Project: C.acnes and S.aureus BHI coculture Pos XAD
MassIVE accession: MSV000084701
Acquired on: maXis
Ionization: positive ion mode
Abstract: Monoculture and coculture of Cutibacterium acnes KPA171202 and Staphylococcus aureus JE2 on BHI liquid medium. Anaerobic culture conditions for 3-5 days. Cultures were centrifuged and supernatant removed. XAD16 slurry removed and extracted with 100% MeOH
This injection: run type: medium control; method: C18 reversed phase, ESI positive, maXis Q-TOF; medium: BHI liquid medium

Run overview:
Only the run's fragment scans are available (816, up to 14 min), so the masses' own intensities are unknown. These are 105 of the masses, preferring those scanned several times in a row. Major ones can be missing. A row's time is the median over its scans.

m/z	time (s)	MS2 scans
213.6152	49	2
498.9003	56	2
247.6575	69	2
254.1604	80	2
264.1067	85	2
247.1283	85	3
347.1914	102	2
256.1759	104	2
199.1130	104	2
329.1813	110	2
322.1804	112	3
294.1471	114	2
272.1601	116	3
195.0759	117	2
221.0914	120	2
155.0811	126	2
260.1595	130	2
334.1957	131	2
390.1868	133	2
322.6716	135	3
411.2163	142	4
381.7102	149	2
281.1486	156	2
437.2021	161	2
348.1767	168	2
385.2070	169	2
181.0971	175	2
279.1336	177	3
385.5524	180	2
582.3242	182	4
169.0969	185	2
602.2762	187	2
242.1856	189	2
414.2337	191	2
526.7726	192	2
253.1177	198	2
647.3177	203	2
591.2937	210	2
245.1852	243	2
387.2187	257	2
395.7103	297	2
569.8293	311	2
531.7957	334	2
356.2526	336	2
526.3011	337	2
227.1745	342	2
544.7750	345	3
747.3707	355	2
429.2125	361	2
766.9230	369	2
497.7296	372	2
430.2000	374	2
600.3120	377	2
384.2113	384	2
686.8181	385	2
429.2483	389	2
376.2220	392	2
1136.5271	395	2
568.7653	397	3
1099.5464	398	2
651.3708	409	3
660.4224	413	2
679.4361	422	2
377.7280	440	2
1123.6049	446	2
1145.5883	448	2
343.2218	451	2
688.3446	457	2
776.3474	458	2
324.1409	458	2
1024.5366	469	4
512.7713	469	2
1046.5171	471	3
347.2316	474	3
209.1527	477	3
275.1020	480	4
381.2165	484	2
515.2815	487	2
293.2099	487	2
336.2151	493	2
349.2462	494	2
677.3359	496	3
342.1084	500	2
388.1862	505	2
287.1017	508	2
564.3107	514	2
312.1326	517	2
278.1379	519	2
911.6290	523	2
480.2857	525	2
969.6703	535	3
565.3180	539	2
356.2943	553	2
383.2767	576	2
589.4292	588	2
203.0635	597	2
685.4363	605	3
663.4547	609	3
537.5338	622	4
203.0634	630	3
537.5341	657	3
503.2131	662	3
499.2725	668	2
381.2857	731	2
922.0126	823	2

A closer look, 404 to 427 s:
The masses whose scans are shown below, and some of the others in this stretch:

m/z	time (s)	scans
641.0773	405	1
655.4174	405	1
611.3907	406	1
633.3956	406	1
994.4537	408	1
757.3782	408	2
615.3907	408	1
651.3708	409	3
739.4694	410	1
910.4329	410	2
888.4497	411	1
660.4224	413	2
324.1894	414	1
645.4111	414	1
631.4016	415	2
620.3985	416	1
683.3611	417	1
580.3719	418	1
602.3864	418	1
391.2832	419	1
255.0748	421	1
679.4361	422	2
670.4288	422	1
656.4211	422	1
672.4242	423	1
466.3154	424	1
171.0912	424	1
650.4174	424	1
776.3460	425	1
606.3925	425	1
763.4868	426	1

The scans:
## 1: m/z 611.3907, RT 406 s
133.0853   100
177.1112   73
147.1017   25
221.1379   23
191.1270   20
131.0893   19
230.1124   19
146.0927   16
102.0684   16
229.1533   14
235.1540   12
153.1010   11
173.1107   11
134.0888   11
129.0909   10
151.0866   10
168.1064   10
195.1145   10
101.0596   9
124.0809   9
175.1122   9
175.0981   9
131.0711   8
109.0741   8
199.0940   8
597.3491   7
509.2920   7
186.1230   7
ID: Small ions: 147.1017 C7H15O3+, 129.0909 C7H13O2+, 101.0596 C5H9O2+.

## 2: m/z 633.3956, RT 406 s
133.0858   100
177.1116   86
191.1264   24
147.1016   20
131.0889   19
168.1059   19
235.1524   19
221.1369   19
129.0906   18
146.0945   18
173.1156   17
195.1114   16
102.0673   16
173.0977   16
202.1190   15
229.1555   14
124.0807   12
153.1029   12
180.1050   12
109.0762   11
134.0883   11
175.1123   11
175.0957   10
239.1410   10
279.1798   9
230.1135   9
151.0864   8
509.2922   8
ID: Small ions: 151.0864 C8H11N2O+, 147.1016 C7H15O3+, 133.0858 C6H13O3+, 109.0762 C6H9N2+.

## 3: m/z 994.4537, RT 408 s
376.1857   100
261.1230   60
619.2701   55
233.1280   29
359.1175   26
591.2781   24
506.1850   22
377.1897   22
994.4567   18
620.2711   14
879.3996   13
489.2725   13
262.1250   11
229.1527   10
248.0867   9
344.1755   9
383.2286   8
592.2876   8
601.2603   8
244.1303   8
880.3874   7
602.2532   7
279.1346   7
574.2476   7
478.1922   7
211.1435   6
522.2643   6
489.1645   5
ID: Best ion formula, uncertain: C47H64N9O15+.
Peak assignments:
994.4567 C47H64N9O15+ (precursor)
261.1230 C14H17N2O3+
248.0867 C8H14N3O6+
244.1303 C11H14N7+
233.1280 C13H17N2O2+
211.1435 C11H19N2O2+

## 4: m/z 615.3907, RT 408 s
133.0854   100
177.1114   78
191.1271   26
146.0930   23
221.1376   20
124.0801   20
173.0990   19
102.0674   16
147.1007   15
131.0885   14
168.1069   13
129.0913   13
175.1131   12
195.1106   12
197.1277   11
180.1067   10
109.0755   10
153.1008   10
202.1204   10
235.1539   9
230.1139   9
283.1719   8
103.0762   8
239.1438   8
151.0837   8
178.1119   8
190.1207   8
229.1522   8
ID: Best ion formula, uncertain: C29H59O13+.
Peak assignments:
239.1438 C17H19O+
235.1539 C11H23O5+
221.1376 C10H21O5+
191.1271 C9H19O4+
177.1114 C8H17O4+
147.1007 C7H15O3+
133.0854 C6H13O3+
129.0913 C7H13O2+

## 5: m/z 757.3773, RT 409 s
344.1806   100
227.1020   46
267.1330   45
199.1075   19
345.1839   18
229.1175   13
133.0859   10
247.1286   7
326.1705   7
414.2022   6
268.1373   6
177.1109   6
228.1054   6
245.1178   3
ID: Best ion formula, uncertain: C37H53N6O11+.
Peak assignments:
414.2022 C22H28N3O5+
344.1806 C15H26N3O6+
326.1705 C15H24N3O5+
199.1075 C9H15N2O3+

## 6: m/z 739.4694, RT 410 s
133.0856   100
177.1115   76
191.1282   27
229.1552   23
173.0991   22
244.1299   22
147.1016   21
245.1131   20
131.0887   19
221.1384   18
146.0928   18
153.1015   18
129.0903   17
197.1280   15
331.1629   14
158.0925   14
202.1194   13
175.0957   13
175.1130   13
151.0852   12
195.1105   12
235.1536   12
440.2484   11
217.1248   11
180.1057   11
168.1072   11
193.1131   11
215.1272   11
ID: Small ions: 147.1016 C7H15O3+.

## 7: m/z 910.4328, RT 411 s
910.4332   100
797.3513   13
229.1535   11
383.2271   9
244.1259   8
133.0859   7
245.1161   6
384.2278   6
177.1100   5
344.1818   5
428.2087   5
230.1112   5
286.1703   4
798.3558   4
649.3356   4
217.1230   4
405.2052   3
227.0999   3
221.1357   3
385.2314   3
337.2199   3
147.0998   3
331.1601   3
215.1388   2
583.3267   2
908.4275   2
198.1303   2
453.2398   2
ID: Small ions: 133.0859 C6H13O3+.

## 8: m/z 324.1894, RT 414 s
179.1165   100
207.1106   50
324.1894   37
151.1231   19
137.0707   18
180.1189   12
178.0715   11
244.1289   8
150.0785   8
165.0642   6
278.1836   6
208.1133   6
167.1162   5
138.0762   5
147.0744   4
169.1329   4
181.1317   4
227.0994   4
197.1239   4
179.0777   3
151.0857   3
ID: C16H26N3O4+; most likely C16H25N3O4 as [M+H]+. No structure assigned. Class: Carboxylic acids and derivatives. This scan alone may not settle the call.
Peak assignments:
324.1894 C16H26N3O4+ (precursor)
244.1289 C10H18N3O4+
179.1165 C10H15N2O+
169.1329 C9H17N2O+
151.1231 C9H15N2+
137.0707 C7H9N2O+

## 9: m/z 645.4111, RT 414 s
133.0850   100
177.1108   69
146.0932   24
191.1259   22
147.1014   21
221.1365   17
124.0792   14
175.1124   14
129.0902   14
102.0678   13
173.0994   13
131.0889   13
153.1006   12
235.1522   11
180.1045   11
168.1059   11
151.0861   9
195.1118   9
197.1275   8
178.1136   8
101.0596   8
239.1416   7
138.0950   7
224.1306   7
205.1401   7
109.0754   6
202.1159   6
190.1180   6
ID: Small ions: 147.1014 C7H15O3+, 109.0754 C6H9N2+, 101.0596 C5H9O2+.

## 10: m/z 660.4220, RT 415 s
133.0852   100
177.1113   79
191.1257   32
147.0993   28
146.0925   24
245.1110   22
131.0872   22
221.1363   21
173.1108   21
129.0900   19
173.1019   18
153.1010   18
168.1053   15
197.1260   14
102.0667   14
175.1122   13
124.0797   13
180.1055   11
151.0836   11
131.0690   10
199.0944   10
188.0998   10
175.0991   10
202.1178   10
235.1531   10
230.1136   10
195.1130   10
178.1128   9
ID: Small ions: 173.1019 C6H13N4O2+.

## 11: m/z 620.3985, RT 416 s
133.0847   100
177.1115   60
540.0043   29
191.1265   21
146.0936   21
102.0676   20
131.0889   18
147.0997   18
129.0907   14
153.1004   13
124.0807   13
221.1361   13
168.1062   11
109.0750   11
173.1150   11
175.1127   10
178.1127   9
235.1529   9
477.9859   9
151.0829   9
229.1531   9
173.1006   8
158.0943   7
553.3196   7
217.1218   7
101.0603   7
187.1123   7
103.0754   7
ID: Small ions: 109.0750 C6H9N2+, 103.0754 C5H11O2+, 101.0603 C5H9O2+.

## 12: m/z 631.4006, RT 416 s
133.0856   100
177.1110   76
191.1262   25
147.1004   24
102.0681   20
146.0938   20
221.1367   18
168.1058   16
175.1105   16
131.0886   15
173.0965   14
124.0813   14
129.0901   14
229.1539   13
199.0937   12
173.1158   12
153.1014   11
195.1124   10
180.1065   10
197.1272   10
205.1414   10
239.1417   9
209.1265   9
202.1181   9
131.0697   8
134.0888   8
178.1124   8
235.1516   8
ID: No annotation.

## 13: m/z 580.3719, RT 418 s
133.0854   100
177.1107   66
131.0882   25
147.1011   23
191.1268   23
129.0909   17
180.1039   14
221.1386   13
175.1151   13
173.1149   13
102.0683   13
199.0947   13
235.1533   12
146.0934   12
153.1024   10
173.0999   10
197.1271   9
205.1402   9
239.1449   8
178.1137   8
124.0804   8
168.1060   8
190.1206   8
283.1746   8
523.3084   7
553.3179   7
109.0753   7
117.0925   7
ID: Small ions: 153.1024 C8H13N2O+, 129.0909 C7H13O2+, 109.0753 C6H9N2+.

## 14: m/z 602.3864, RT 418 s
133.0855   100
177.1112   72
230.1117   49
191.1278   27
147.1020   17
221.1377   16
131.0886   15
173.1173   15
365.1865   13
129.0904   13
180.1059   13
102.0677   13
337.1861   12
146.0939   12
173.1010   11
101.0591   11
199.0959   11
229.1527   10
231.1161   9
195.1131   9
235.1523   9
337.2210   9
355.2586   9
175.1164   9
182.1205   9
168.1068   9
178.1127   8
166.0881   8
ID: Small ions: 173.1173 C9H17O3+, 147.1020 C7H15O3+.

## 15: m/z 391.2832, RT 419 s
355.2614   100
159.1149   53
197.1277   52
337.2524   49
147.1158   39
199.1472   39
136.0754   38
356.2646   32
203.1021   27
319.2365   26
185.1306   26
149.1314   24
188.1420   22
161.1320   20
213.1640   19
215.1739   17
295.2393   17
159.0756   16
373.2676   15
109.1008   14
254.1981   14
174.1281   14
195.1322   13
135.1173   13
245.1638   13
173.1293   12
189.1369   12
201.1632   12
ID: Losses from the precursor: 2 H2O to 355.2614, 3 H2O to 337.2524. Small ions: 174.1281 C12H16N+, 161.1320 C12H17+, 159.0756 C6H11N2O3+, 149.1314 C11H17+, 147.1158 C11H15+, 135.1173 C10H15+, 109.1008 C8H13+.

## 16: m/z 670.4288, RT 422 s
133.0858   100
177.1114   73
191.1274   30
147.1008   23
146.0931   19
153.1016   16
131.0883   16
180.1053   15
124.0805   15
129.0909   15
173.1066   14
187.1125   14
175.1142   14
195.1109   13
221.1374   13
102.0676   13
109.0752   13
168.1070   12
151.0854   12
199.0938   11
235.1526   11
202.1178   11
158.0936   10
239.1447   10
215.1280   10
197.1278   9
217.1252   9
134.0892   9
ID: Small ions: 173.1066 C11H13N2+, 133.0858 C6H13O3+, 129.0909 C7H13O2+, 109.0752 C6H9N2+.

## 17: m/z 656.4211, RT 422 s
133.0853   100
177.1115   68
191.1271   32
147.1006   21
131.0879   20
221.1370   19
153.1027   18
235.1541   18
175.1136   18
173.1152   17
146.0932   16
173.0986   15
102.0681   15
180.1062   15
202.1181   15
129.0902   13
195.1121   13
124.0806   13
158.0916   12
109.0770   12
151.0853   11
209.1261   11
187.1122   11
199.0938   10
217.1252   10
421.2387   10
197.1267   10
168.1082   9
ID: Best ion formula, uncertain: C31H62NO13+.
Peak assignments:
235.1541 C11H23O5+
221.1370 C10H21O5+
191.1271 C9H19O4+
187.1122 C13H15O+
177.1115 C8H17O4+
147.1006 C7H15O3+
133.0853 C6H13O3+
129.0902 C7H13O2+

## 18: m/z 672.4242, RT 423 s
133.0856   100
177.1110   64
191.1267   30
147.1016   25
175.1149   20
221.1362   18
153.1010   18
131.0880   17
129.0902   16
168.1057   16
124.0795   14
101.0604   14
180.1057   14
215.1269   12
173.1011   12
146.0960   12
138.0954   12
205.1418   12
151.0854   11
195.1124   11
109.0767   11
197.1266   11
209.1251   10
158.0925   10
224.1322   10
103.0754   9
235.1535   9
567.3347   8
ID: Small ions: 147.1016 C7H15O3+, 146.0960 C10H12N+, 109.0767 C6H9N2+, 103.0754 C5H11O2+, 101.0604 C5H9O2+.

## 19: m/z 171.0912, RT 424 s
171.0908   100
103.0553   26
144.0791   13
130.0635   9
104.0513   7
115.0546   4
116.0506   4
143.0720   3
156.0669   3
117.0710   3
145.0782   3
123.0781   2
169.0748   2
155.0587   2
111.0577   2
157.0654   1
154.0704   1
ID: The ion is C11H11N2+. This scan alone may not settle the call.

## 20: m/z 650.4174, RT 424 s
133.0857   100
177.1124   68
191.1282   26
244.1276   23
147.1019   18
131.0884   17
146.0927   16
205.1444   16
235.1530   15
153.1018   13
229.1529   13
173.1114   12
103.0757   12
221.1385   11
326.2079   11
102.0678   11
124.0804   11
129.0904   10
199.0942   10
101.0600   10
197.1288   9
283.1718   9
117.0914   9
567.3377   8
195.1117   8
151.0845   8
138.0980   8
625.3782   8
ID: Small ions: 147.1019 C7H15O3+, 117.0914 C6H13O2+, 103.0757 C5H11O2+, 101.0600 C5H9O2+.

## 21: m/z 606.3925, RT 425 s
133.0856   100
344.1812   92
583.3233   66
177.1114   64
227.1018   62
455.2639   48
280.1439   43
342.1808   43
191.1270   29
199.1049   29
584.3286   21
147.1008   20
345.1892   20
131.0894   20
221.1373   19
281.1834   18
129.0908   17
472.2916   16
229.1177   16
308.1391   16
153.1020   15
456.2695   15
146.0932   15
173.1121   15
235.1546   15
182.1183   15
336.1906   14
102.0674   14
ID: Small ions: 153.1020 C8H13N2O+.

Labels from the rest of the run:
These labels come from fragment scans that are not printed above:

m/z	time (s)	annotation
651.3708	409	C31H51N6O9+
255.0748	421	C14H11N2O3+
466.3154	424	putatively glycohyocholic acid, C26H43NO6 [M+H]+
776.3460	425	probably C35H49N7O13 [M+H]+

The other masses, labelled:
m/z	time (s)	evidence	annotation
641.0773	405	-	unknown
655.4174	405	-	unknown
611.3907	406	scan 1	unknown
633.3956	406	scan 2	unknown
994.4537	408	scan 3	tentatively C47H64N9O15+
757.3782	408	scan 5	tentatively C37H53N6O11+
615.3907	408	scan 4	tentatively C29H59O13+
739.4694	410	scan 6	unknown
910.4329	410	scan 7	unknown
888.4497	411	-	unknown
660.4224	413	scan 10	unknown
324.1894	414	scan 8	probably C16H25N3O4 [M+H]+
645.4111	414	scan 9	unknown
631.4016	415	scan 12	unknown
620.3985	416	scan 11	unknown
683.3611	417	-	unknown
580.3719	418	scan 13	unknown
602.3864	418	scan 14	unknown
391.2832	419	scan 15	unknown
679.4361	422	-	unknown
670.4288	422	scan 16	unknown
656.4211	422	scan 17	tentatively C31H62NO13+
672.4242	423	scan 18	unknown
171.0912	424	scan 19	probably C11H11N2+
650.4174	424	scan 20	unknown
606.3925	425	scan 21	unknown
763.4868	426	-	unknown